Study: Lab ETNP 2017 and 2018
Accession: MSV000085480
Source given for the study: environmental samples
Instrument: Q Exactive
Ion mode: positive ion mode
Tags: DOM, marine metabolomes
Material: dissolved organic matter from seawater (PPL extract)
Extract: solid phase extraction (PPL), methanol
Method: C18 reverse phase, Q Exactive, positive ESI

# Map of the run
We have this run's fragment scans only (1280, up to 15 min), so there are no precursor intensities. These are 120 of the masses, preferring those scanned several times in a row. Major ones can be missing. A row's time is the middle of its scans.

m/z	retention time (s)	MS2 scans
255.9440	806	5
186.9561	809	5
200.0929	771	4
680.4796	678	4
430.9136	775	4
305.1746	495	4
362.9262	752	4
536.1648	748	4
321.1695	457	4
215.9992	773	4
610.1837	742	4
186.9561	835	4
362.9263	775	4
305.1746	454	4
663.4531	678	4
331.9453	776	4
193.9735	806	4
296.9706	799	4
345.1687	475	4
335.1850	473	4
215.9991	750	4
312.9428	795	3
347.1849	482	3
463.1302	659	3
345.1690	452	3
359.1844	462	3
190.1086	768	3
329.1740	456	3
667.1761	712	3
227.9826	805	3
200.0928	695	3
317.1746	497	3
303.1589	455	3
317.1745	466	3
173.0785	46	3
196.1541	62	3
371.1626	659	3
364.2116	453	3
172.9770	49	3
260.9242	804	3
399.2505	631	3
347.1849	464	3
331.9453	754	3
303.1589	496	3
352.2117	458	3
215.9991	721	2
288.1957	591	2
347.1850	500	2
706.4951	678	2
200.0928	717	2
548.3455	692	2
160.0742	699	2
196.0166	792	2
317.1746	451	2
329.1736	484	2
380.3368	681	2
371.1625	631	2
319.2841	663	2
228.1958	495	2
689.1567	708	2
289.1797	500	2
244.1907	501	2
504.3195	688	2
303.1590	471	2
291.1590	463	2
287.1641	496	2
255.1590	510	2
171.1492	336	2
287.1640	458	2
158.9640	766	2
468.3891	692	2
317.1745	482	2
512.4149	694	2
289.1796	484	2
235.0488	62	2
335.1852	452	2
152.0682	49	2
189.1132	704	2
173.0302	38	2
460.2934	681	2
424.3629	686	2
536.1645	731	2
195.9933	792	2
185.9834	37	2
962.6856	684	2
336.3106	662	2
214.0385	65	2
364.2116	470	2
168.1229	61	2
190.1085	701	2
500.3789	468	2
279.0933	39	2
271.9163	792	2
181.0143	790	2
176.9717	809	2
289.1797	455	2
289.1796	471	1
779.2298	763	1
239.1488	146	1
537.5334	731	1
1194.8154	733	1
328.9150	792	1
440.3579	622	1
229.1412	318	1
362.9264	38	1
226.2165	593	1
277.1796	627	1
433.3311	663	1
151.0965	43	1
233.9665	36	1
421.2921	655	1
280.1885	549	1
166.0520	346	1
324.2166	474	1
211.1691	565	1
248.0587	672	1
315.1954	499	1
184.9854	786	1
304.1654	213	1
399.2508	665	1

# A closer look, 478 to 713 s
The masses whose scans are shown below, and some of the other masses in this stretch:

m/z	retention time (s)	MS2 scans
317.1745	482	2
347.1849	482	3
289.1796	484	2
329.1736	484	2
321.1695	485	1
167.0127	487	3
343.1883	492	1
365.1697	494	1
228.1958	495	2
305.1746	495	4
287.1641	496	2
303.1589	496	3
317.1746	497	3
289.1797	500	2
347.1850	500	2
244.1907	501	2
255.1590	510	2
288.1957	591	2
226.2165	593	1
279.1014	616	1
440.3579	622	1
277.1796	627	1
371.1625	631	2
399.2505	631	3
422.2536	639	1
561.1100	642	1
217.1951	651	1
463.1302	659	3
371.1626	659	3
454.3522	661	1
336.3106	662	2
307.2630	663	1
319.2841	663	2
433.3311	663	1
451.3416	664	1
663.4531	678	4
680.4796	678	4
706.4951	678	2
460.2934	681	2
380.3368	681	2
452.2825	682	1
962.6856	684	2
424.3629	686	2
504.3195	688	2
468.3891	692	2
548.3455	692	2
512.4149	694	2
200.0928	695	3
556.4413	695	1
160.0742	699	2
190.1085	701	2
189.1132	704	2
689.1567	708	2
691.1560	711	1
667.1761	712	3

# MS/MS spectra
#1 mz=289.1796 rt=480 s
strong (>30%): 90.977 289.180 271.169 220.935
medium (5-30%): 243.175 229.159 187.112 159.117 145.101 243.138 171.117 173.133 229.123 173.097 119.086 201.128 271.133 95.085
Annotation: The ion is C18H25O3+. Estimated probability 0.99.
Assigned peaks:
  289.180 C18H25O3+ precursor
  271.169 C18H23O2+ (H2O lost)
  243.175 C17H23O+ (CH2O2 lost)
  243.138 C16H19O2+ (C2H6O lost)
  229.159 C16H21O+ (C2H4O2 lost)
  229.123 C15H17O2+ (C3H8O lost)
  201.128 C14H17O+ (C4H8O2 lost)
  187.112 C13H15O+ (C5H10O2 lost)
  173.133 C13H17+ (C5H8O3 lost)
  173.097 C12H13O+ (C6H12O2 lost)
  171.117 C13H15+ (C5H10O3 lost)
  159.117 C12H15+ (C6H10O3 lost)
  145.101 C11H13+ (C7H12O3 lost)
  119.086 C9H11+ (C9H14O3 lost)
  95.085 C7H11+ (C11H14O3 lost)
Chance of each structure for C18H24O3 [M+H]+:
  CC(=O)C=CC=C(C)C=CC1=C(C)C(=O)C(O)CC1(C)C 5%
  CC1CCC2C3=C1C(=O)OC3C1(C)CC(=O)CC1CC2C 4%
  CC12OC34CCCCC3C(CC1C1=CCCO1)C2C(=O)C4 3%
  other 88%

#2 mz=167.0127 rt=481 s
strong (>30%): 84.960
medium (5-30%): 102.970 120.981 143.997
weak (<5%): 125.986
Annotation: Reads as inorganic or metal-containing ion. Estimated probability 0.80.

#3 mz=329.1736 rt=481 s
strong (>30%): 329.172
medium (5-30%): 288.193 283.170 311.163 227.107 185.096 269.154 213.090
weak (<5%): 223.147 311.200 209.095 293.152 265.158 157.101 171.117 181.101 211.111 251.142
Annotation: Losses from the precursor: H2O to 311.163, 2 H2O to 293.152, C2H4O2 to 269.154, CH2O2 + H2O to 265.158. Low-mass fragments fit 171.117 C13H15+, 157.101 C12H13+. No formula scored well. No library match.

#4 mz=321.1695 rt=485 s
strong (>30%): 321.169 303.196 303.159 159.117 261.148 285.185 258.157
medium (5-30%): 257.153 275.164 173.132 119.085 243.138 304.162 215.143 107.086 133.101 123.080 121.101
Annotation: C18H25O5+; most likely C18H24O5 as [M+H]+. No structure assigned. Estimated probability 0.83.
Assigned peaks:
  321.169 C18H25O5+ precursor
  303.159 C18H23O4+ (H2O lost)
  275.164 C17H23O3+ (CH2O2 lost)
  261.148 C16H21O3+ (C2H4O2 lost)
  257.153 C17H21O2+ (CH2O2 + H2O lost)
  243.138 C16H19O2+ (C2H6O3 lost)
  215.143 C15H19O+ (C3H6O4 lost)
  173.132 C13H17+ (C5H8O5 lost)
  159.117 C12H15+ (C6H10O5 lost)
  133.101 C10H13+ (C8H12O5 lost)
  123.080 C8H11O+ (C10H14O4 lost)
  121.101 C9H13+
  119.085 C9H11+
  107.086 C8H11+

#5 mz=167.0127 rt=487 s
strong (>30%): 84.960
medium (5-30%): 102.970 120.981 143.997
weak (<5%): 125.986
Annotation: Reads as inorganic or metal-containing ion. Estimated probability 0.80.

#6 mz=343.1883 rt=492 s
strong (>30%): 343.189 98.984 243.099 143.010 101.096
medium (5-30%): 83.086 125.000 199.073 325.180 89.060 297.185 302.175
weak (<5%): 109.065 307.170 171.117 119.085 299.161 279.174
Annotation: [M+H]+ of C14H31O7P; best candidate, uncertain: bis(2-butoxyethyl) 2-hydroxyethyl phosphate, CCCCOCCOP(=O)(OCCO)OCCOCCCC. Estimated probability 0.60. Class: Organic phosphoric acids and derivatives.
Assigned peaks:
  343.189 C14H32O7P+ precursor
  299.161 C12H28O6P+ (C2H4O lost)
  243.099 C8H20O6P+ (C6H12O lost)
  199.073 C6H16O5P+ (C8H16O2 lost)
  171.117 C13H15+
  143.010 C2H8O5P+
  125.000 C2H6O4P+
  119.085 C9H11+
  109.065 C7H9O+
  101.096 C6H13O+
  98.984 H4O4P+
  89.060 C4H9O2+
  83.086 C6H11+
Chance of each structure for C14H31O7P [M+H]+:
  bis(2-butoxyethyl) 2-hydroxyethyl phosphate, CCCCOCCOP(=O)(OCCO)OCCOCCCC 60%
  CCCCOCCOCCOP(=O)(O)OCCOCCCC (in silico) 5%
  other 35%

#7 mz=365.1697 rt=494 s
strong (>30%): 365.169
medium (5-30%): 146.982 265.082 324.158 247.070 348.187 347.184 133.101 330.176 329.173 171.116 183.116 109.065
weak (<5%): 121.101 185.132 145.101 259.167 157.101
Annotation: Elutes with scan 6, and together they fit one molecule, C14H31O7P, as [M+H]+ there and [M+Na]+ here. Tentatively bis(2-butoxyethyl) 2-hydroxyethyl phosphate, CCCCOCCOP(=O)(OCCO)OCCOCCCC or a related isomer (C14H31O7P, [M+Na]+). Estimated probability 0.50. Class: Organic phosphoric acids and derivatives. This scan alone may not settle the call.
Assigned peaks:
  365.169 C14H31NaO7P+ precursor
  329.173 C13H30O7P+ (CHNa lost)
  247.070 C8H17NaO5P+ (C6H14O2 lost)
  185.132 C14H17+
  157.101 C12H13+
  146.982 C2H5NaO4P+
  145.101 C11H13+
  133.101 C10H13+
  121.101 C9H13+
  109.065 C7H9O+
Chance of each structure for C14H31O7P [M+Na]+:
  bis(2-butoxyethyl) 2-hydroxyethyl phosphate, CCCCOCCOP(=O)(OCCO)OCCOCCCC 30%
  other 70%

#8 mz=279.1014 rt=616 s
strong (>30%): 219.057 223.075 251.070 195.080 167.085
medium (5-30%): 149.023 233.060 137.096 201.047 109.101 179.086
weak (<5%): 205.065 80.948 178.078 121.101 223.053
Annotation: Losses from the precursor: C2H4 to 251.070, C2H6O to 233.060. Low-mass fragments fit 137.096 C9H13O+, 109.101 C8H13+. No formula scored well. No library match.

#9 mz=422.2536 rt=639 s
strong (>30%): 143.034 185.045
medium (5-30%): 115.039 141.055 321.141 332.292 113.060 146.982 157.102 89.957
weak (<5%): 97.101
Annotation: Tentative composition C23H36NO6+. Another ion of the same compound would help confirm this. Estimated probability 0.63.
Assigned peaks:
  185.045 C8H9O5+
  157.102 C12H13+
  143.034 C6H7O4+
  141.055 C7H9O3+
  115.039 C5H7O3+
  113.060 C6H9O2+
  97.101 C7H13+

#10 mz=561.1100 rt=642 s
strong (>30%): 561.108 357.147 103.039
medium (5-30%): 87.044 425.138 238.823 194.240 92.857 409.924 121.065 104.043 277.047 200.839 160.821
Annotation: Low-mass fragments fit 121.065 C8H9O+, 103.039 C4H7O3+, 87.044 C4H7O2+. No formula scored well. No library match.

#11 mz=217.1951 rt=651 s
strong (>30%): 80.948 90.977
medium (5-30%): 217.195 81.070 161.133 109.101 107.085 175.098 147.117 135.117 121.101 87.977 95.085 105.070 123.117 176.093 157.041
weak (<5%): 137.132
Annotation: The ion is C16H25+. This scan alone may not settle the call.

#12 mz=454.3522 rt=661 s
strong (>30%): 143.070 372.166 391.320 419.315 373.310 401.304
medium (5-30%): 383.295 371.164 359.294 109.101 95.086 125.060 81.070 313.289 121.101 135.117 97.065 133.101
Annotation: C26H48NO5+; most likely C26H44O5 as [M+NH4]+. No structure assigned. Estimated probability 0.96.
Assigned peaks:
  419.315 C26H43O4+ (H2O + NH3 lost)
  401.304 C26H41O3+ (2 H2O + NH3 lost)
  391.320 C25H43O3+ (CH5NO2 lost)
  383.295 C26H39O2+
  373.310 C25H41O2+
  359.294 C24H39O2+
  313.289 C23H37+
  143.070 C7H11O3+
  135.117 C10H15+
  133.101 C10H13+
  125.060 C7H9O2+
  121.101 C9H13+
  109.101 C8H13+
  97.065 C6H9O+
  95.086 C7H11+
  81.070 C6H9+

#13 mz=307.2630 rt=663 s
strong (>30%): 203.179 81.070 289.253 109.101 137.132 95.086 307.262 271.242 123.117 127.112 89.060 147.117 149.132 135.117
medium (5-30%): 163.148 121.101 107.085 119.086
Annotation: The ion is C20H35O2+. Estimated probability 1.00.
Assigned peaks:
  307.262 C20H35O2+ precursor
  289.253 C20H33O+ (H2O lost)
  271.242 C20H31+ (2 H2O lost)
  203.179 C15H23+ (C5H12O2 lost)
  163.148 C12H19+ (C8H16O2 lost)
  149.132 C11H17+ (C9H18O2 lost)
  147.117 C11H15+ (C9H20O2 lost)
  137.132 C10H17+ (C10H18O2 lost)
  135.117 C10H15+ (C10H20O2 lost)
  127.112 C8H15O+ (C12H20O lost)
  123.117 C9H15+ (C11H20O2 lost)
  121.101 C9H13+ (C11H22O2 lost)
  119.086 C9H11+ (C11H24O2 lost)
  109.101 C8H13+ (C12H22O2 lost)
  107.085 C8H11+
  95.086 C7H11+
  81.070 C6H9+

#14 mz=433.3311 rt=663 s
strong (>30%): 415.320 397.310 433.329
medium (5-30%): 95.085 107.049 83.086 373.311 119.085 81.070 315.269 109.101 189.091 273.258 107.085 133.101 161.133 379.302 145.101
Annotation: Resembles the [M+H]+ spectrum of cholestan-6-oxo-3,5-diol (LMST01010126) (CC(C)CCCC(C)C1CCC2C3CC(=O)C4(O)CC(O)CCC4(C)C3CCC12C, m/z 419.3520); the precursor differs by +O -H2. Formula C27H44O4, [M+H]+. The formula is firmer than the structure.
Assigned peaks:
  433.329 C27H45O4+ precursor
  415.320 C27H43O3+ (H2O lost)
  397.310 C27H41O2+ (2 H2O lost)
  189.091 C12H13O2+
  161.133 C12H17+
  145.101 C11H13+
  133.101 C10H13+
  119.085 C9H11+
  109.101 C8H13+
  107.085 C8H11+
  107.049 C7H7O+
  95.085 C7H11+
  83.086 C6H11+
  81.070 C6H9+

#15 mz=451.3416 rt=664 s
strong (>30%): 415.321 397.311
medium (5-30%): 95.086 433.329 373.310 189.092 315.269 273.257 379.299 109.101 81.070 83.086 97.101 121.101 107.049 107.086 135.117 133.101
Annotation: The ion is C27H47O5+. Estimated probability 1.00.
Assigned peaks:
  415.321 C27H43O3+ (2 H2O lost)
  397.311 C27H41O2+ (3 H2O lost)
  379.299 C27H39O+
  373.310 C25H41O2+ (C2H6O3 lost)
  315.269 C22H35O+ (C5H12O4 lost)
  273.257 C20H33+ (C7H14O5 lost)
  189.092 C12H13O2+
  135.117 C10H15+
  133.101 C10H13+
  121.101 C9H13+
  109.101 C8H13+
  107.086 C8H11+
  107.049 C7H7O+
  97.101 C7H13+
  95.086 C7H11+
  83.086 C6H11+
  81.070 C6H9+

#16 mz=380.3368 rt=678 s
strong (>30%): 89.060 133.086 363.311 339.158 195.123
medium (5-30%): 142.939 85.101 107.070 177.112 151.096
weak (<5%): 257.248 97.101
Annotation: [M+NH4]+ of C20H42O5: 3,6,9,12-Tetraoxatetracosan-1-ol, CCCCCCCCCCCCOCCOCCOCCOCCO, or an isomer much like it. Estimated probability 0.93. Class: Organooxygen compounds.
Assigned peaks:
  363.311 C20H43O5+ (NH3 lost)
  195.123 C8H19O5+ (C12H27N lost)
  151.096 C6H15O4+
  107.070 C4H11O3+
  85.101 C6H13+
Chance of each structure for C20H42O5 [M+NH4]+:
  3,6,9,12-Tetraoxatetracosan-1-ol, CCCCCCCCCCCCOCCOCCOCCOCCO 44%
  other 56%

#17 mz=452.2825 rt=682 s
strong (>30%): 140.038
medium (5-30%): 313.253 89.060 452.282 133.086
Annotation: Level 3: related to the [M+H-H2O]+ ion of a known compound, CC(CCC(=O)N(C)CCS(=O)(=O)O)C1CCC2C3CCC4CC(O)CCC4(C)C3CCC12C, with -C2H4 (-28.0313 Da). Ion formula C25H42NO4S+. The formula is firmer than the structure.
Assigned peaks:
  452.282 C25H42NO4S+ precursor
  313.253 C22H33O+ (C3H9NO3S lost)
  140.038 C3H10NO3S+

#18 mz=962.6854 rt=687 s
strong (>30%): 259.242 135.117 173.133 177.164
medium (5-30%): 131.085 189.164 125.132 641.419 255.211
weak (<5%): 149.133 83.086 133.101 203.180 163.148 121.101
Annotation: Tentative composition C62H92NO7+. Estimated probability 0.51.
Assigned peaks:
  641.419 C42H57O5+
  259.242 C19H31+
  255.211 C19H27+
  189.164 C14H21+
  177.164 C13H21+
  173.133 C13H17+
  149.133 C11H17+
  135.117 C10H15+
  131.085 C10H11+
  125.132 C9H17+

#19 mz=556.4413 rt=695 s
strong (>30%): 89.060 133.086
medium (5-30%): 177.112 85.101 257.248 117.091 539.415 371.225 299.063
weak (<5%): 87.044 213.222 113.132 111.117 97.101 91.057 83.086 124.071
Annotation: The ion is C28H62NO9+. Estimated probability 1.00. Class: Organooxygen compounds.
Assigned peaks:
  539.415 C28H59O9+ (NH3 lost)
  257.248 C16H33O2+
  213.222 C14H29O+
  177.112 C8H17O4+
  133.086 C6H13O3+
  117.091 C6H13O2+
  113.132 C8H17+
  111.117 C8H15+
  89.060 C4H9O2+
  87.044 C4H7O2+
  85.101 C6H13+

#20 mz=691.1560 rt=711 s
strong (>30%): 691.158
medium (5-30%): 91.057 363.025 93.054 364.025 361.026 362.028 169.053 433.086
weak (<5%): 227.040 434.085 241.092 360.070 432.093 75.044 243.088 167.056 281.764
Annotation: Low-mass fragments fit 93.054 C3H9O3+, 75.044 C3H7O2+. No formula scored well. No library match.

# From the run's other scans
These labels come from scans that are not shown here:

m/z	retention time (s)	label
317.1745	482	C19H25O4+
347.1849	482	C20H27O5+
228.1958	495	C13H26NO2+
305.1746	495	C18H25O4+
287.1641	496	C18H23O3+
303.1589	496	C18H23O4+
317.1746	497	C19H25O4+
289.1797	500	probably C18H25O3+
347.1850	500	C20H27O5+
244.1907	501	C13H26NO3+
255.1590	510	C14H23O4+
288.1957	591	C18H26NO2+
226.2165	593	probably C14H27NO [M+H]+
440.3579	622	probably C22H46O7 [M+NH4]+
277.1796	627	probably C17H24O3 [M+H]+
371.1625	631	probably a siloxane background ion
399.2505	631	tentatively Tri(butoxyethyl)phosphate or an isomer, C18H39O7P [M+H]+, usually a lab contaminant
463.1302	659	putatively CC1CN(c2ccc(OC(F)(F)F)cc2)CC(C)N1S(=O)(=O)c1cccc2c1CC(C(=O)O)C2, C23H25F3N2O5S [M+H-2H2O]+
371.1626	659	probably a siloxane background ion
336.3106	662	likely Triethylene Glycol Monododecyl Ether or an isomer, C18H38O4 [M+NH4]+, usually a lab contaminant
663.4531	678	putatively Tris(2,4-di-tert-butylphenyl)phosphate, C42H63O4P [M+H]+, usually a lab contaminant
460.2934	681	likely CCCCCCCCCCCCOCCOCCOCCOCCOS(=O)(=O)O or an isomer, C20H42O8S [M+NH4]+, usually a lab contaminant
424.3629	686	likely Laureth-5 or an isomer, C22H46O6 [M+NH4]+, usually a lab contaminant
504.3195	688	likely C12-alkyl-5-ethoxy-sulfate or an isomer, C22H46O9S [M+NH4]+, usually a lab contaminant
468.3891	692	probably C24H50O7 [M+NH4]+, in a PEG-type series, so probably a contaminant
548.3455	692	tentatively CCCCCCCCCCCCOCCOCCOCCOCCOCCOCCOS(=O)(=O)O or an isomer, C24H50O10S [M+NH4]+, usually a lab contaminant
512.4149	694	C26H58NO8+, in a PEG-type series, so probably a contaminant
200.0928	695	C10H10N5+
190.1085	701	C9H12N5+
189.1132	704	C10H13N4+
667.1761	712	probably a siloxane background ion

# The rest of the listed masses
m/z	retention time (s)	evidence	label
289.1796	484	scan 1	C18H25O3+
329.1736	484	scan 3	unassigned
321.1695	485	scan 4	probably C18H24O5 [M+H]+
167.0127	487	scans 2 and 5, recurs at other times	probably an inorganic or metal-containing ion (perhaps background, or a peak's tail)
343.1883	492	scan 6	tentatively bis(2-butoxyethyl) 2-hydroxyethyl phosphate, C14H31O7P [M+H]+, usually a lab contaminant
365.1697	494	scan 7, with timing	probably [M+Na]+ of the molecule that gives 343.1883 (tentatively bis(2-butoxyethyl) 2-hydroxyethyl phosphate), usually a lab contaminant
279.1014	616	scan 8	unassigned
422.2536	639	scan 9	tentatively C23H36NO6+
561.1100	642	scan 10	unassigned
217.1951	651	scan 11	probably C16H25+
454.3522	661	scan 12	probably C26H44O5 [M+NH4]+
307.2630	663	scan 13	C20H35O2+
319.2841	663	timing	probably [M+H]+ of the molecule that gives 336.3106 (likely Triethylene Glycol Monododecyl Ether or an isomer), usually a lab contaminant
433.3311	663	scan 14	probably C27H44O4 [M+H]+
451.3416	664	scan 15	C27H47O5+
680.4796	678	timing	probably [M+NH4]+ of the molecule that gives 663.4531 (putatively Tris(2,4-di-tert-butylphenyl)phosphate), usually a lab contaminant
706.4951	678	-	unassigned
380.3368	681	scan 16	3,6,9,12-Tetraoxatetracosan-1-ol or an isomer, C20H42O5 [M+NH4]+, usually a lab contaminant
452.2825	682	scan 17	C25H42NO4S+
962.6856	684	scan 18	tentatively C62H92NO7+
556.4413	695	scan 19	C28H62NO9+, in a PEG-type series, so probably a contaminant
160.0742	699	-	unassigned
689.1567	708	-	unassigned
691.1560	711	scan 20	unassigned

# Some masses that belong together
- At 492 s, 2 masses probably come from one molecule, tentatively bis(2-butoxyethyl) 2-hydroxyethyl phosphate (C14H31O7P), usually a lab contaminant: 343.1883 [M+H]+ and 365.1697 [M+Na]+.
- At 662 s, 2 masses probably come from one molecule, likely Triethylene Glycol Monododecyl Ether or an isomer (C18H38O4), usually a lab contaminant: 336.3106 [M+NH4]+ and 319.2841 [M+H]+.
- At 678 s, 2 masses probably come from one molecule, putatively Tris(2,4-di-tert-butylphenyl)phosphate (C42H63O4P), usually a lab contaminant: 663.4531 [M+H]+ and 680.4796 [M+NH4]+.